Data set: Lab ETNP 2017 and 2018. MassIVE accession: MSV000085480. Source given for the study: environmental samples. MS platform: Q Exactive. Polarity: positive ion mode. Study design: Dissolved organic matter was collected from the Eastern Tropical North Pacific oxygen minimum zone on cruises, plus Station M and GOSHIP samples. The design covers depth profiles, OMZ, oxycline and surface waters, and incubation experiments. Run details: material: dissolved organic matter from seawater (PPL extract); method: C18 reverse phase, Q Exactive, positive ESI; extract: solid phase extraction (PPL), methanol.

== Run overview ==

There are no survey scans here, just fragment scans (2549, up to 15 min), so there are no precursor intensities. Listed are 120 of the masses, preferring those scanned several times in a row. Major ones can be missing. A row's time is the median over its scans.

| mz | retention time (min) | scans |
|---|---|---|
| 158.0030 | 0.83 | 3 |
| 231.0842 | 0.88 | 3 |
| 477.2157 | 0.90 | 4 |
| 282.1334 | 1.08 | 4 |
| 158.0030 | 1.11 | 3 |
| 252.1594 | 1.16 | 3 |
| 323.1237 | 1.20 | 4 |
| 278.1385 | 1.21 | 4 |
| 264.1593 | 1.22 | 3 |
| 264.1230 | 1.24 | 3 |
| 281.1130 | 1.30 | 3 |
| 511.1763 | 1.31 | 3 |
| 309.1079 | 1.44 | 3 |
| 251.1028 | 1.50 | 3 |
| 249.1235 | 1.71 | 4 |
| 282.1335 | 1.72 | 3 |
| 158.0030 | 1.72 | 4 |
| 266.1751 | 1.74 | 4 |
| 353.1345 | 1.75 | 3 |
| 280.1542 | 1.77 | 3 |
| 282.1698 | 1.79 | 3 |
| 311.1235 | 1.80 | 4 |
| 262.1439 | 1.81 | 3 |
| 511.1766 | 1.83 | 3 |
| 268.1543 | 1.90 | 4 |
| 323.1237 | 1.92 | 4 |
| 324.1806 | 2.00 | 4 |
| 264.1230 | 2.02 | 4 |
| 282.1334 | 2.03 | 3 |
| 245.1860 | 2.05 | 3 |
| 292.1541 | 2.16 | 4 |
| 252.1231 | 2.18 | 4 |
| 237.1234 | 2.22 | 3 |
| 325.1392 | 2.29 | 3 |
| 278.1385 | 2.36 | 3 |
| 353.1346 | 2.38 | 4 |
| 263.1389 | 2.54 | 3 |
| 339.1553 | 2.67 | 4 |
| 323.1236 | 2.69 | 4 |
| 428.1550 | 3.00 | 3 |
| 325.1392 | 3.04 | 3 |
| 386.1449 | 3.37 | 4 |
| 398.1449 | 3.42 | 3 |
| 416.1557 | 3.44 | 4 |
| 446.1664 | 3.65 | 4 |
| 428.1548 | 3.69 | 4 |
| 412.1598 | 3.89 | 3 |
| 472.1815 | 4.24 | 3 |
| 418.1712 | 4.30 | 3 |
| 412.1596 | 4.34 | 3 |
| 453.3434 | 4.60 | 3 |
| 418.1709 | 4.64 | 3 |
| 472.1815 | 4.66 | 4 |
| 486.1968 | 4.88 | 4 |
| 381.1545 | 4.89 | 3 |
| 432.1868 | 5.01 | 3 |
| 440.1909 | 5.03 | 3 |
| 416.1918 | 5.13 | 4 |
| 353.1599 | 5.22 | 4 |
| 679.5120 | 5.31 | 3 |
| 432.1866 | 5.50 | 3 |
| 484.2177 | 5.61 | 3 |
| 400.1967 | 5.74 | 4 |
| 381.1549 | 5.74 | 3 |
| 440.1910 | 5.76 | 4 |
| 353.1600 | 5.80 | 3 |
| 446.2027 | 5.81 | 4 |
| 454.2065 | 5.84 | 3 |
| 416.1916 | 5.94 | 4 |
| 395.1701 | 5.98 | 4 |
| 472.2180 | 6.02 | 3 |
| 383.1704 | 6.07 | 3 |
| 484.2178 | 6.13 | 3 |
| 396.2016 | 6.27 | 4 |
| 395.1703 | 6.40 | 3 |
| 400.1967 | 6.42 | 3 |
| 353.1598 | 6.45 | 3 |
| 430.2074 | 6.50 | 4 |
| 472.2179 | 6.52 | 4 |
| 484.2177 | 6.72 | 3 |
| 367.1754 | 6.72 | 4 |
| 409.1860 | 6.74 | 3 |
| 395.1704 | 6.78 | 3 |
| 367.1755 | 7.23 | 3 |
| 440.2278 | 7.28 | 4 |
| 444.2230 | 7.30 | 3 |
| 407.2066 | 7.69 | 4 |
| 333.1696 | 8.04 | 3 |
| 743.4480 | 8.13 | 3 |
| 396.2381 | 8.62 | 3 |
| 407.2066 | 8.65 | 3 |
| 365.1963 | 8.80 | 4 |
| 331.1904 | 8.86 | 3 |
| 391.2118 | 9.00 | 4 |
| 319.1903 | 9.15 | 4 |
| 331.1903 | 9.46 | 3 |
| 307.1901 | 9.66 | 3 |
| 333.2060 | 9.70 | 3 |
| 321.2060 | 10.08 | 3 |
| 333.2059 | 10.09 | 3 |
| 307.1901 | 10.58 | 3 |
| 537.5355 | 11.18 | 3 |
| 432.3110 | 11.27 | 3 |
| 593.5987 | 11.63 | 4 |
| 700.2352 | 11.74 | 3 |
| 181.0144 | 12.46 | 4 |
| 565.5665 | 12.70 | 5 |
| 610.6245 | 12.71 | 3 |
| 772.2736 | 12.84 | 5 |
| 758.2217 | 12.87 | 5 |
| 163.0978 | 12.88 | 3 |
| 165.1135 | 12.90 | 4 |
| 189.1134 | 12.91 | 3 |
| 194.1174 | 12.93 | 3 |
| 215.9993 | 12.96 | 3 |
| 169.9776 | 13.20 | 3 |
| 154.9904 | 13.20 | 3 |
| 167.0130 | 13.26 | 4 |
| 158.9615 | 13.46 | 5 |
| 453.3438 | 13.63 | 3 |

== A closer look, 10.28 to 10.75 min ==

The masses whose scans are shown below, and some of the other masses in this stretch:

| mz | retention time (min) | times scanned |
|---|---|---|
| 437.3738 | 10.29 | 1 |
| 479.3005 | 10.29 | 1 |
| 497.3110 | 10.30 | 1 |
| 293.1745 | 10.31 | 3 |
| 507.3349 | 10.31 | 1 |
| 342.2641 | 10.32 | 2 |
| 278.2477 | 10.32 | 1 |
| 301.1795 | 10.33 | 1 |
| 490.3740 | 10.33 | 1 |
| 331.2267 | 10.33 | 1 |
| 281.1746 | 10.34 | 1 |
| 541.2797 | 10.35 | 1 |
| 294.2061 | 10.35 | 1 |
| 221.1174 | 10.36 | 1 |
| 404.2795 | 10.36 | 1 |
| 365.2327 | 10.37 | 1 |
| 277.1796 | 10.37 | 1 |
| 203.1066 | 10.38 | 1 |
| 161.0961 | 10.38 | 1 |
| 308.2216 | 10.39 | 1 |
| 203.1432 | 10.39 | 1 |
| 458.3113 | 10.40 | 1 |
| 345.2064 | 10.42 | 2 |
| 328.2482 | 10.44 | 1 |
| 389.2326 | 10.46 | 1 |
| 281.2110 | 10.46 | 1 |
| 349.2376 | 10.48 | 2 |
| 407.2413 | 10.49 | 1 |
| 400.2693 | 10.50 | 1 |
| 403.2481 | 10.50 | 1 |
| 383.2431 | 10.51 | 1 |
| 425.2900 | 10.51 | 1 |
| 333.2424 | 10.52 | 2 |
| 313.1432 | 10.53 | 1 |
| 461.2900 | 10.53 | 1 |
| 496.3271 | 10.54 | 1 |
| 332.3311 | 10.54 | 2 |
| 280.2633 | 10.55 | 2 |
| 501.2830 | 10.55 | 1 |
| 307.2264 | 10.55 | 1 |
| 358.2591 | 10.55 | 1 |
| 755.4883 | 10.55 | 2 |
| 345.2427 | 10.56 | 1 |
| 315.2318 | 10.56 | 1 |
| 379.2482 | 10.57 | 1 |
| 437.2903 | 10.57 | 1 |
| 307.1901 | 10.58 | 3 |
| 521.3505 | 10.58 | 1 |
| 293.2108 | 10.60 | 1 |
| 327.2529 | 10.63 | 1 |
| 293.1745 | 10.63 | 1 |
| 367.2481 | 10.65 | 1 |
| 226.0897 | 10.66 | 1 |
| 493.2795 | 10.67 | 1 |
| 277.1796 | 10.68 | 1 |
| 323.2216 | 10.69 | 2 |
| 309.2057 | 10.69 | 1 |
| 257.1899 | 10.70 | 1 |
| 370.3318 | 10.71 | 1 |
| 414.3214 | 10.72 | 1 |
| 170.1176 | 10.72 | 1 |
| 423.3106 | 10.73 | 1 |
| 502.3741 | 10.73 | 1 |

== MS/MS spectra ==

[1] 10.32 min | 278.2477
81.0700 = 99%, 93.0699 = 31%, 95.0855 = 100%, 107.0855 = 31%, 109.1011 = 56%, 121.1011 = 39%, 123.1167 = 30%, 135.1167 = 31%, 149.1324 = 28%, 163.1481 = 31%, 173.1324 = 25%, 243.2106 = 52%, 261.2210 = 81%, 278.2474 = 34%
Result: Composition C18H32NO+; not identified further. Confidence 0.96.
Peak assignments:
  278.2474 precursor
  261.2210 C18H29O+ loss of NH3
  243.2106 C18H27+ loss of H2O + NH3
  163.1481 C12H19+ loss of C6H13NO
  149.1324 C11H17+ loss of C7H15NO
  135.1167 C10H15+ loss of C8H17NO
  123.1167 C9H15+ loss of C9H17NO
  121.1011 C9H13+ loss of C9H19NO
  109.1011 C8H13+ loss of C10H19NO
  107.0855 C8H11+ loss of C10H21NO
  95.0855 C7H11+ loss of C11H21NO
  93.0699 C7H9+ loss of C11H23NO
  81.0700 C6H9+ loss of C12H23NO

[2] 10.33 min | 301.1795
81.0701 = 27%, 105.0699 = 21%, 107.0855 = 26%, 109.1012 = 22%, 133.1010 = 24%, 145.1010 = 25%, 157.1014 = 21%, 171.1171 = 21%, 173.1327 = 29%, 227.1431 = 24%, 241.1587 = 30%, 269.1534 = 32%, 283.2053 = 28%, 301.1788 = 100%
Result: Composition C19H25O3+; not identified further. Confidence 0.99.
Peak assignments:
  301.1788 precursor
  269.1534 C18H21O2+ loss of CH4O
  241.1587 C17H21O+ loss of C2H4O2
  227.1431 C16H19O+ loss of C3H6O2
  173.1327 C13H17+ loss of C6H8O3
  171.1171 C13H15+ loss of C6H10O3
  157.1014 C12H13+ loss of C7H12O3
  145.1010 C11H13+ loss of C8H12O3
  109.1012 C8H13+ loss of C11H12O3
  107.0855 C8H11+ loss of C11H14O3
  105.0699 C8H9+ loss of C11H16O3
  81.0701 C6H9+

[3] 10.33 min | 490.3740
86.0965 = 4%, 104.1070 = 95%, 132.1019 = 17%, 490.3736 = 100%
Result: Composition C26H52NO7+; not identified further. Confidence 0.99.
Peak assignments:
  490.3736 precursor
  132.1019 C6H14NO2+
  104.1070 C5H14NO+
  86.0965 C5H12N+

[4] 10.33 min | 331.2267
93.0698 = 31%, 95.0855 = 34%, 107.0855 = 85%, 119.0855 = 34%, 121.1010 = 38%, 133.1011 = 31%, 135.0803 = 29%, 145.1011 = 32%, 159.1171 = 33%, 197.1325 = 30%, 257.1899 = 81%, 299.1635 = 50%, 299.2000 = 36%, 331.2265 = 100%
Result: Composition C21H31O3+; not identified further. Confidence 1.00.
Peak assignments:
  331.2265 precursor
  299.2000 C20H27O2+ loss of CH4O
  257.1899 C18H25O+ loss of C3H6O2
  197.1325 C15H17+ loss of C6H14O3
  159.1171 C12H15+ loss of C9H16O3
  145.1011 C11H13+ loss of C10H18O3
  135.0803 C9H11O+ loss of C12H20O2
  121.1010 C9H13+
  119.0855 C9H11+
  107.0855 C8H11+
  95.0855 C7H11+
  93.0698 C7H9+

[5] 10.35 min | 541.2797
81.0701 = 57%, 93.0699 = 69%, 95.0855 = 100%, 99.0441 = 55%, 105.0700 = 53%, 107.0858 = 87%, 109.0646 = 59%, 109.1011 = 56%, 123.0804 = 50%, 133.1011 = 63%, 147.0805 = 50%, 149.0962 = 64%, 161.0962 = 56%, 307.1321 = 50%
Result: Best ion formula, uncertain: C31H41O8+. Confidence 0.84.
Peak assignments:
  307.1321 C20H19O3+
  161.0962 C11H13O+
  149.0962 C10H13O+
  147.0805 C10H11O+
  123.0804 C8H11O+
  109.1011 C8H13+
  109.0646 C7H9O+
  107.0858 C8H11+
  105.0700 C8H9+
  99.0441 C5H7O2+
  95.0855 C7H11+
  93.0699 C7H9+
  81.0701 C6H9+

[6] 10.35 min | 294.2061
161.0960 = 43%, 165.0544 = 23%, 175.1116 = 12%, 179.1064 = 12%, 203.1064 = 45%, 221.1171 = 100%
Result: Composition C17H28NO3+; not identified further. Confidence 1.00.
Peak assignments:
  221.1171 C13H17O3+ loss of C4H11N
  179.1064 C11H15O2+ loss of C6H13NO
  175.1116 C12H15O+ loss of C5H13NO2
  165.0544 C9H9O3+ loss of C8H19N
  161.0960 C11H13O+ loss of C6H15NO2

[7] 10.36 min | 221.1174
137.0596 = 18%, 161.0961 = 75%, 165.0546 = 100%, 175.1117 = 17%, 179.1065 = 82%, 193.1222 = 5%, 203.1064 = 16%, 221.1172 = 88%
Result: Composition C13H17O3+; not identified further. Confidence 1.00.
Peak assignments:
  221.1172 precursor
  203.1064 C13H15O2+ loss of H2O
  193.1222 C12H17O2+ loss of CO
  179.1065 C11H15O2+ loss of C2H2O
  175.1117 C12H15O+ loss of CH2O2
  165.0546 C9H9O3+ loss of C4H8
  161.0961 C11H13O+ loss of C2H4O2
  137.0596 C8H9O2+ loss of C5H8O

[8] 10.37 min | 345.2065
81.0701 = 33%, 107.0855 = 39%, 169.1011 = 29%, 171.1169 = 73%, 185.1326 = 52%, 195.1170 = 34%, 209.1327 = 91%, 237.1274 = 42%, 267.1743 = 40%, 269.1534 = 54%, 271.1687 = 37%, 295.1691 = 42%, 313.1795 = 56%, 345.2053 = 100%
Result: Composition C21H29O4+; not identified further. Confidence 1.00.
Peak assignments:
  345.2053 precursor
  313.1795 C20H25O3+ loss of CH4O
  295.1691 C20H23O2+
  271.1687 C18H23O2+ loss of C3H6O2
  269.1534 C18H21O2+ loss of C3H8O2
  267.1743 C19H23O+ loss of C2H6O3
  209.1327 C16H17+ loss of C5H12O4
  195.1170 C15H15+ loss of C6H14O4
  185.1326 C14H17+ loss of C7H12O4
  171.1169 C13H15+ loss of C8H14O4
  169.1011 C13H13+ loss of C8H16O4
  107.0855 C8H11+
  81.0701 C6H9+

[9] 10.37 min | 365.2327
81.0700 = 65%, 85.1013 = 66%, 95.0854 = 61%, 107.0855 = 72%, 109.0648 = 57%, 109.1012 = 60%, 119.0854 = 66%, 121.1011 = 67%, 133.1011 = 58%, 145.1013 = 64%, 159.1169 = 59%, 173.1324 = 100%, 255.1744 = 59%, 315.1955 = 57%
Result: Composition C21H33O5+; not identified further. Confidence 0.98.
Peak assignments:
  315.1955 C20H27O3+
  255.1744 C18H23O+
  173.1324 C13H17+ loss of C8H16O5
  159.1169 C12H15+
  145.1013 C11H13+
  121.1011 C9H13+
  119.0854 C9H11+
  109.1012 C8H13+
  109.0648 C7H9O+
  107.0855 C8H11+
  95.0854 C7H11+
  85.1013 C6H13+
  81.0700 C6H9+

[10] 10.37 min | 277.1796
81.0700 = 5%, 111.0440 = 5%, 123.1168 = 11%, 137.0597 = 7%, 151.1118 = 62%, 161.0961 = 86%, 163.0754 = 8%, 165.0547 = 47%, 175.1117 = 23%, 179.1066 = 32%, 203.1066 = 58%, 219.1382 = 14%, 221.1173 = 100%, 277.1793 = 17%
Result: Composition C17H25O3+; not identified further. Confidence 1.00.
Peak assignments:
  277.1793 precursor
  221.1173 C13H17O3+ loss of C4H8
  219.1382 C14H19O2+ loss of C3H6O
  203.1066 C13H15O2+ loss of C4H10O
  179.1066 C11H15O2+ loss of C6H10O
  175.1117 C12H15O+ loss of C5H10O2
  165.0547 C9H9O3+ loss of C8H16
  163.0754 C10H11O2+ loss of C7H14O
  161.0961 C11H13O+ loss of C6H12O2
  151.1118 C10H15O+ loss of C7H10O2
  137.0597 C8H9O2+ loss of C9H16O
  123.1168 C9H15+ loss of C8H10O3
  111.0440 C6H7O2+ loss of C11H18O
  81.0700 C6H9+ loss of C11H16O3

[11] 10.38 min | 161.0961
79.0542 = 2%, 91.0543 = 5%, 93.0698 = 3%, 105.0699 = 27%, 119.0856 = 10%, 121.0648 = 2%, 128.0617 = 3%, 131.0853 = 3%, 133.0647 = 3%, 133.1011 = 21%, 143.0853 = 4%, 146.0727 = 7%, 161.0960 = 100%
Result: Composition C11H13O+; not identified further. Confidence 1.00.
Peak assignments:
  161.0960 precursor
  146.0727 C10H10O+•
  143.0853 C11H11+ loss of H2O
  133.0647 C9H9O+ loss of C2H4
  131.0853 C10H11+ loss of CH2O
  128.0617 C10H8+•
  121.0648 C8H9O+ loss of C3H4
  119.0856 C9H11+ loss of C2H2O
  105.0699 C8H9+ loss of C3H4O
  93.0698 C7H9+ loss of C4H4O
  91.0543 C7H7+ loss of C4H6O
  79.0542 C6H7+ loss of C5H6O

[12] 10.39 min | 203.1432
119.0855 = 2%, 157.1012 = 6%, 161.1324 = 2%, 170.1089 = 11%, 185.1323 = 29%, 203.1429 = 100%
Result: Composition C14H19O+; not identified further. Confidence 1.00.
Peak assignments:
  203.1429 precursor
  185.1323 C14H17+ loss of H2O
  170.1089 C13H14+•
  161.1324 C12H17+ loss of C2H2O
  157.1012 C12H13+ loss of C2H6O
  119.0855 C9H11+ loss of C5H8O

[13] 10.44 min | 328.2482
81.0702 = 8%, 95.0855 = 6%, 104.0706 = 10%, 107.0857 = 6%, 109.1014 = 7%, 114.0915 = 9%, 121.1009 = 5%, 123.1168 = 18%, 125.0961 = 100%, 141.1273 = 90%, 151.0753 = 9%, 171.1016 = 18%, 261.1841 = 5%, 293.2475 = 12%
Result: Likely formula C18H30O4 ([M+NH4]+, ion C18H34NO4+). Confidence 0.91.
Peak assignments:
  261.1841 C17H25O2+
  171.1016 C9H15O3+ loss of C9H19NO
  151.0753 C9H11O2+
  141.1273 C9H17O+ loss of C9H17NO3
  125.0961 C8H13O+
  123.1168 C9H15+
  121.1009 C9H13+
  109.1014 C8H13+
  107.0857 C8H11+
  95.0855 C7H11+
  81.0702 C6H9+

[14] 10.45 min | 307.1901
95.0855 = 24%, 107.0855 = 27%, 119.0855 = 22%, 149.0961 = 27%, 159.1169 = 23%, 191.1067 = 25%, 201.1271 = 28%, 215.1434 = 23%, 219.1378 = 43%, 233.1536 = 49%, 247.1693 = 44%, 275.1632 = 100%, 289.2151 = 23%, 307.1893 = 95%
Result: Composition C18H27O4+; not identified further. Confidence 1.00.
Peak assignments:
  307.1893 precursor
  275.1632 C17H23O3+ loss of CH4O
  247.1693 C16H23O2+ loss of C2H4O2
  233.1536 C15H21O2+ loss of C3H6O2
  219.1378 C14H19O2+ loss of C4H8O2
  215.1434 C15H19O+ loss of C3H8O3
  201.1271 C14H17O+ loss of C4H10O3
  191.1067 C12H15O2+ loss of C6H12O2
  159.1169 C12H15+ loss of C6H12O4
  149.0961 C10H13O+ loss of C8H14O3
  119.0855 C9H11+ loss of C9H16O4
  107.0855 C8H11+
  95.0855 C7H11+

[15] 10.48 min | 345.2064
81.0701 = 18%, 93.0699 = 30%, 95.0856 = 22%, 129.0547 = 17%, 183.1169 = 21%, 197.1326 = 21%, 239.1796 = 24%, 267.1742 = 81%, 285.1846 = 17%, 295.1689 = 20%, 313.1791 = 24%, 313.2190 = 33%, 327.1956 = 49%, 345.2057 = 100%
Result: Composition C21H29O4+; not identified further. Confidence 1.00.
Peak assignments:
  345.2057 precursor
  327.1956 C21H27O3+ loss of H2O
  313.1791 C20H25O3+ loss of CH4O
  295.1689 C20H23O2+
  285.1846 C19H25O2+ loss of C2H4O2
  267.1742 C19H23O+ loss of C2H6O3
  239.1796 C18H23+ loss of C3H6O4
  197.1326 C15H17+ loss of C6H12O4
  183.1169 C14H15+ loss of C7H14O4
  129.0547 C6H9O3+
  95.0856 C7H11+
  93.0699 C7H9+
  81.0701 C6H9+

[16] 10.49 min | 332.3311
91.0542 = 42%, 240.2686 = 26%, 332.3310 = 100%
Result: Benzyl-dimethyl-tetradecylammonium, CCCCCCCCCCCCCC[N+](C)(C)Cc1ccccc1 or a close isomer (C23H42N, [M]+). Confidence 0.99.
Peak assignments:
  332.3310 precursor
  240.2686 C16H34N+ loss of C7H8
  91.0542 C7H7+

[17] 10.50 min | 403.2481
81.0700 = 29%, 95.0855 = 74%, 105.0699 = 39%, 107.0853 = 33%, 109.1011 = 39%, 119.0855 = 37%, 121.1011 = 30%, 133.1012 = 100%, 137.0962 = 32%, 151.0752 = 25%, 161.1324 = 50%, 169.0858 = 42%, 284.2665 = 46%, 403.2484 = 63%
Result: Composition C24H35O5+; not identified further. Confidence 1.00.
Peak assignments:
  403.2484 precursor
  169.0858 C9H13O3+
  161.1324 C12H17+
  151.0752 C9H11O2+
  137.0962 C9H13O+
  121.1011 C9H13+
  119.0855 C9H11+
  109.1011 C8H13+
  107.0853 C8H11+
  105.0699 C8H9+
  95.0855 C7H11+
  81.0700 C6H9+

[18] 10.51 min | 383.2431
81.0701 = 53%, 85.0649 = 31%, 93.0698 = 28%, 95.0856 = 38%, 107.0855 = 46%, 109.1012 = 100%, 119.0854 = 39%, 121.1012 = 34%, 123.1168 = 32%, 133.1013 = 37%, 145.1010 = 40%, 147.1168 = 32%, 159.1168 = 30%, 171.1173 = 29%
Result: Best ion formula, uncertain: C21H35O6+. Confidence 0.80.
Peak assignments:
  171.1173 C13H15+
  159.1168 C12H15+
  147.1168 C11H15+
  145.1010 C11H13+
  123.1168 C9H15+
  121.1012 C9H13+
  119.0854 C9H11+
  109.1012 C8H13+
  107.0855 C8H11+
  95.0856 C7H11+
  93.0698 C7H9+
  85.0649 C5H9O+
  81.0701 C6H9+

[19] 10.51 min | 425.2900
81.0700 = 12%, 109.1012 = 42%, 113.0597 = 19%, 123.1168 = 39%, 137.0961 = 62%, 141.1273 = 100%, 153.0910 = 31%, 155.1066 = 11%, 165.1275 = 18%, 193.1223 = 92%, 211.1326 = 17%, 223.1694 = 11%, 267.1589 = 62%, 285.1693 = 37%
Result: Composition C24H41O6+; not identified further. Confidence 0.99.
Peak assignments:
  285.1693 C15H25O5+ loss of C9H16O
  267.1589 C15H23O4+ loss of C9H18O2
  223.1694 C14H23O2+
  211.1326 C12H19O3+
  193.1223 C12H17O2+
  165.1275 C11H17O+
  155.1066 C9H15O2+
  153.0910 C9H13O2+
  141.1273 C9H17O+
  137.0961 C9H13O+
  123.1168 C9H15+
  113.0597 C6H9O2+
  109.1012 C8H13+
  81.0700 C6H9+

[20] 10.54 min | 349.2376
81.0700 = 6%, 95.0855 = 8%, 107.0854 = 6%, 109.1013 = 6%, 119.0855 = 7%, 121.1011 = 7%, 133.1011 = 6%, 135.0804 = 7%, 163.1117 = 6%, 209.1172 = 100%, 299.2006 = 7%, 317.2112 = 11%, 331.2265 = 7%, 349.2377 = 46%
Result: Composition C21H33O4+; not identified further. Confidence 1.00.
Peak assignments:
  349.2377 precursor
  331.2265 C21H31O3+ loss of H2O
  317.2112 C20H29O3+ loss of CH4O
  299.2006 C20H27O2+
  209.1172 C12H17O3+ loss of C9H16O
  163.1117 C11H15O+ loss of C10H18O3
  135.0804 C9H11O+
  121.1011 C9H13+
  119.0855 C9H11+
  109.1013 C8H13+
  107.0854 C8H11+
  95.0855 C7H11+
  81.0700 C6H9+

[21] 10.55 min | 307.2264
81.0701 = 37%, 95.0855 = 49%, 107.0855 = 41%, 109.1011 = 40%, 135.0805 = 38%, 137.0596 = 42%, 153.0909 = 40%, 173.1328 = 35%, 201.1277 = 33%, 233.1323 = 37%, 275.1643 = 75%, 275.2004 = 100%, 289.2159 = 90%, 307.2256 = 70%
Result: Composition C19H31O3+; not identified further. Confidence 1.00.
Peak assignments:
  307.2256 precursor
  289.2159 C19H29O2+ loss of H2O
  275.2004 C18H27O2+ loss of CH4O
  173.1328 C13H17+ loss of C6H14O3
  153.0909 C9H13O2+ loss of C10H18O
  137.0596 C8H9O2+ loss of C11H22O
  135.0805 C9H11O+ loss of C10H20O2
  109.1011 C8H13+ loss of C11H18O3
  107.0855 C8H11+
  95.0855 C7H11+
  81.0701 C6H9+

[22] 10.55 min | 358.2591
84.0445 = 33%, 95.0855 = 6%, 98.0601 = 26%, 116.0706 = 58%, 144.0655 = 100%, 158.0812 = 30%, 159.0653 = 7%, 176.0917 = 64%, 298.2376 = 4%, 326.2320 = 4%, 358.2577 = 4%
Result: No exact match. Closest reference: aminoadipic-acid-C12:0, CCCCCCCCCCCC(=O)NC(CCCC(=O)O)C(=O)O ([M+H]+ 344.2431), shifted by +14.0157 (+CH2). 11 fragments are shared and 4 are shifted. So [M+H]+ of C19H35NO5. Likely change: one more CH2 (methylated form or homolog).
Peak assignments:
  358.2577 precursor
  326.2320 C18H32NO4+ loss of CH4O
  298.2376 C17H32NO3+ loss of C2H4O2
  176.0917 C7H14NO4+ loss of C12H22O
  159.0653 C7H11O4+ loss of C12H25NO
  158.0812 C7H12NO3+
  144.0655 C6H10NO3+
  116.0706 C5H10NO2+
  98.0601 C5H8NO+
  95.0855 C7H11+
  84.0445 C4H6NO+

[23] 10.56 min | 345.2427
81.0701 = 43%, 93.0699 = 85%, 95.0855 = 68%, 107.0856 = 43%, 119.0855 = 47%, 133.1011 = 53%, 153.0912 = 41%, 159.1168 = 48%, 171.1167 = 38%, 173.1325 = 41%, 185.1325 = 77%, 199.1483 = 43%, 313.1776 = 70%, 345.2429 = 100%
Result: Composition C22H33O3+; not identified further. Confidence 1.00.
Peak assignments:
  345.2429 precursor
  199.1483 C15H19+ loss of C7H14O3
  185.1325 C14H17+ loss of C8H16O3
  173.1325 C13H17+ loss of C9H16O3
  171.1167 C13H15+ loss of C9H18O3
  159.1168 C12H15+ loss of C10H18O3
  153.0912 C9H13O2+ loss of C13H20O
  119.0855 C9H11+
  107.0856 C8H11+
  95.0855 C7H11+
  93.0699 C7H9+
  81.0701 C6H9+

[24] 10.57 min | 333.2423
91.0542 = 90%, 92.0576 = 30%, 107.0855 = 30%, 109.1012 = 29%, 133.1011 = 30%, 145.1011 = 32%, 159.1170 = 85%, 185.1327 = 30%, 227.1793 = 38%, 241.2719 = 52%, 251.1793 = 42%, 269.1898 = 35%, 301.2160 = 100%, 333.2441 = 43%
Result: Composition C21H33O3+; not identified further. Confidence 1.00.
Peak assignments:
  333.2441 precursor
  301.2160 C20H29O2+ loss of CH4O
  269.1898 C19H25O+
  251.1793 C19H23+
  227.1793 C17H23+ loss of C4H10O3
  185.1327 C14H17+ loss of C7H16O3
  159.1170 C12H15+ loss of C9H18O3
  145.1011 C11H13+ loss of C10H20O3
  109.1012 C8H13+
  107.0855 C8H11+
  91.0542 C7H7+

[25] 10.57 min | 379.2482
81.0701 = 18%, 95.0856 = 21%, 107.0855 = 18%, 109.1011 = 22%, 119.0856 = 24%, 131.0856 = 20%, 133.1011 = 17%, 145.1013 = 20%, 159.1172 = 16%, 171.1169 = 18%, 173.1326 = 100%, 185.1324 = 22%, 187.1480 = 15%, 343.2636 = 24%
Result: Composition C22H35O5+; not identified further. Confidence 0.98.
Peak assignments:
  187.1480 C14H19+ loss of C8H16O5
  185.1324 C14H17+ loss of C8H18O5
  173.1326 C13H17+
  171.1169 C13H15+
  159.1172 C12H15+
  145.1013 C11H13+
  131.0856 C10H11+
  119.0856 C9H11+
  109.1011 C8H13+
  107.0855 C8H11+
  95.0856 C7H11+
  81.0701 C6H9+

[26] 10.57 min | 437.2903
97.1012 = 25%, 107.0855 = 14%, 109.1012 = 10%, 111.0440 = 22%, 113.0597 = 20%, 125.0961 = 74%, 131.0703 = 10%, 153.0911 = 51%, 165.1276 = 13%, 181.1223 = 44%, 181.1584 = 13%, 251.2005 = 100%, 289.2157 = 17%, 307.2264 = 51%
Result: Composition C25H41O6+; not identified further. Confidence 0.97.
Peak assignments:
  307.2264 C19H31O3+ loss of C6H10O3
  289.2157 C19H29O2+ loss of C6H12O4
  251.2005 C16H27O2+ loss of C9H14O4
  181.1584 C12H21O+
  181.1223 C11H17O2+
  165.1276 C11H17O+
  153.0911 C9H13O2+
  131.0703 C6H11O3+
  125.0961 C8H13O+
  113.0597 C6H9O2+
  111.0440 C6H7O2+
  109.1012 C8H13+
  107.0855 C8H11+
  97.1012 C7H13+

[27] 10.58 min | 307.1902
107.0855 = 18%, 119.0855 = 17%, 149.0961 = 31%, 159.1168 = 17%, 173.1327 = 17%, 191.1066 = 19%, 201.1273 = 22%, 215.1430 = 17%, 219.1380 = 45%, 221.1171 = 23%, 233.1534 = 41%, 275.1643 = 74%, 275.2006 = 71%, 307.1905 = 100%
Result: Composition C18H27O4+; not identified further. Confidence 0.99.
Peak assignments:
  307.1905 precursor
  275.1643 C17H23O3+ loss of CH4O
  233.1534 C15H21O2+ loss of C3H6O2
  221.1171 C13H17O3+ loss of C5H10O
  219.1380 C14H19O2+ loss of C4H8O2
  215.1430 C15H19O+ loss of C3H8O3
  201.1273 C14H17O+ loss of C4H10O3
  191.1066 C12H15O2+ loss of C6H12O2
  173.1327 C13H17+ loss of C5H10O4
  159.1168 C12H15+ loss of C6H12O4
  149.0961 C10H13O+ loss of C8H14O3
  119.0855 C9H11+ loss of C9H16O4
  107.0855 C8H11+

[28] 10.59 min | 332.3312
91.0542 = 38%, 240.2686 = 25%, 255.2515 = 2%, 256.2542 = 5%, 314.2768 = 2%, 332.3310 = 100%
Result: Benzyl-dimethyl-tetradecylammonium, CCCCCCCCCCCCCC[N+](C)(C)Cc1ccccc1 or a close isomer (C23H42N, [M]+). Confidence 0.96. Class: Benzene and substituted derivatives.
Peak assignments:
  332.3310 precursor
  240.2686 C16H34N+ loss of C7H8
  91.0542 C7H7+

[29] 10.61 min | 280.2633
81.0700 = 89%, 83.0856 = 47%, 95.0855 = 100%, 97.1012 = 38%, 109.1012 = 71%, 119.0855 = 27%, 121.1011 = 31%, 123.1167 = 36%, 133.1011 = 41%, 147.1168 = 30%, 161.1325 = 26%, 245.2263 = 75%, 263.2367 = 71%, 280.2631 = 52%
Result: Composition C18H34NO+; not identified further. Confidence 0.99.
Peak assignments:
  280.2631 precursor
  263.2367 C18H31O+ loss of NH3
  245.2263 C18H29+ loss of H2O + NH3
  147.1168 C11H15+
  123.1167 C9H15+ loss of C9H19NO
  121.1011 C9H13+ loss of C9H21NO
  119.0855 C9H11+
  109.1012 C8H13+ loss of C10H21NO
  97.1012 C7H13+ loss of C11H21NO
  95.0855 C7H11+ loss of C11H23NO
  83.0856 C6H11+ loss of C12H23NO
  81.0700 C6H9+ loss of C12H25NO

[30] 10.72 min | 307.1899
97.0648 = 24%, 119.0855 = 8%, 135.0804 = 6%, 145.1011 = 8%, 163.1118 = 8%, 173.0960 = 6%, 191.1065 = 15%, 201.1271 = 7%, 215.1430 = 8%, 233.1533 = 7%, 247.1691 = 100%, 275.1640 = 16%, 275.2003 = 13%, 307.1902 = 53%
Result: Composition C18H27O4+; not identified further. Confidence 0.95.
Peak assignments:
  307.1902 precursor
  275.1640 C17H23O3+ loss of CH4O
  247.1691 C16H23O2+ loss of C2H4O2
  233.1533 C15H21O2+ loss of C3H6O2
  215.1430 C15H19O+ loss of C3H8O3
  201.1271 C14H17O+ loss of C4H10O3
  191.1065 C12H15O2+ loss of C6H12O2
  173.0960 C12H13O+ loss of C6H14O3
  163.1118 C11H15O+ loss of C7H12O3
  145.1011 C11H13+ loss of C7H14O4
  135.0804 C9H11O+ loss of C9H16O3
  119.0855 C9H11+ loss of C9H16O4
  97.0648 C6H9O+

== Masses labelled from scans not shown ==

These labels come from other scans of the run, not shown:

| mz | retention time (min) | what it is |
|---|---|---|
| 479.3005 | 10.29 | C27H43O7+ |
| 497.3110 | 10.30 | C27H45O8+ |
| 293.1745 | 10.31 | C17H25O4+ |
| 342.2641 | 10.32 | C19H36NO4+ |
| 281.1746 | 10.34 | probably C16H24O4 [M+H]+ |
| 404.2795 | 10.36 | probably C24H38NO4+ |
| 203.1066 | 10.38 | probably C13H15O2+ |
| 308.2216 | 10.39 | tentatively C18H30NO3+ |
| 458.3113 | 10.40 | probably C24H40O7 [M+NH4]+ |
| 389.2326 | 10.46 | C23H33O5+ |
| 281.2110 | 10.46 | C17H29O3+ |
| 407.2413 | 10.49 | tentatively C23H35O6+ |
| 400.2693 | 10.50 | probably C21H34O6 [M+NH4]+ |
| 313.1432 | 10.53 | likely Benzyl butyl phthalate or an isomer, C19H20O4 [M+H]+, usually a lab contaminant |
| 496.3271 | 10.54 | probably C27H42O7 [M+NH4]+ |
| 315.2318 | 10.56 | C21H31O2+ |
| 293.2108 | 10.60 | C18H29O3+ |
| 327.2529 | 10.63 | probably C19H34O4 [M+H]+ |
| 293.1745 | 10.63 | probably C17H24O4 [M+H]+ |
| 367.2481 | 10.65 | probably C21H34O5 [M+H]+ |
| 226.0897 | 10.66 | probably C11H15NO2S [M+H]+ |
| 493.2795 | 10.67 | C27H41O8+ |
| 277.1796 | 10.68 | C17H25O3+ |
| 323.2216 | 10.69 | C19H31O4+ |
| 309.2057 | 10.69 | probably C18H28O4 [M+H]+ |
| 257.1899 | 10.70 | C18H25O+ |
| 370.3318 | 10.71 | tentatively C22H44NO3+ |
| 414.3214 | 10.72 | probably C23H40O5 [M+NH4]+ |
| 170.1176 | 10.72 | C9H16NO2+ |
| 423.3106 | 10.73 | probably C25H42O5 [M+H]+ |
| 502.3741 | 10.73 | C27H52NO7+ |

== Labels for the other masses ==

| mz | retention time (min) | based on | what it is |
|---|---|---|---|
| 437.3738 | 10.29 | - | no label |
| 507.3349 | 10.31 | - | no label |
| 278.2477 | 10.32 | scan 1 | C18H32NO+ |
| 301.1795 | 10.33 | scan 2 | C19H25O3+ |
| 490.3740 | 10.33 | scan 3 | C26H52NO7+ |
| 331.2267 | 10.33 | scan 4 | C21H31O3+ |
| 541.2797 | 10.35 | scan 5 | tentatively C31H41O8+ |
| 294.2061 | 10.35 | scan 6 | C17H28NO3+ |
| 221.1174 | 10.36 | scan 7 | C13H17O3+ |
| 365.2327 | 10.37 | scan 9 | C21H33O5+ |
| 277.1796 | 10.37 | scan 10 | C17H25O3+ |
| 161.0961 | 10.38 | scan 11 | C11H13O+ |
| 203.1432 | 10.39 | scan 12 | C14H19O+ |
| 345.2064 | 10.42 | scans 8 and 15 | C21H29O4+ |
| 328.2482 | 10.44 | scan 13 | probably C18H30O4 [M+NH4]+ |
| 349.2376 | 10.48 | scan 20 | C21H33O4+ |
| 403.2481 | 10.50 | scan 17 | C24H35O5+ |
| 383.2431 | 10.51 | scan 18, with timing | probably [M+H]+ of the molecule that gives 400.2693 (C21H34O6) |
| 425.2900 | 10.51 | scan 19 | C24H41O6+ |
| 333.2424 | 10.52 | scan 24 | C21H33O3+ |
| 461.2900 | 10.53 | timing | probably [M+H-H2O]+ of the molecule that gives 496.3271 (C27H42O7) |
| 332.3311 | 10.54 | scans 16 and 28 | Benzyl-dimethyl-tetradecylammonium or an isomer, C23H42N [M]+, usually a lab contaminant |
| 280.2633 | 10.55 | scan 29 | C18H34NO+ |
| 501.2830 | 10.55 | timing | probably [M+Na]+ of the molecule that gives 496.3271 (C27H42O7) |
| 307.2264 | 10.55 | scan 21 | C19H31O3+ |
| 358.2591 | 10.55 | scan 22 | probably C19H35NO5 [M+H]+ |
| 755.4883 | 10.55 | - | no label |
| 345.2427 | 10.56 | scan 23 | C22H33O3+ |
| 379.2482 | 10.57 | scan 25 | C22H35O5+ |
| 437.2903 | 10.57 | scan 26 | C25H41O6+ |
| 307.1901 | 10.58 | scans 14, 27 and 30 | C18H27O4+ |
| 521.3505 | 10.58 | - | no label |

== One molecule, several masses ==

- At 10.50 min, 2 masses probably come from one molecule, C21H34O6: 400.2693 [M+NH4]+ and 383.2431 [M+H]+.
- At 10.54 min, 3 masses probably come from one molecule, C27H42O7: 496.3271 [M+NH4]+, 501.2830 [M+Na]+ and 461.2900 [M+H-H2O]+.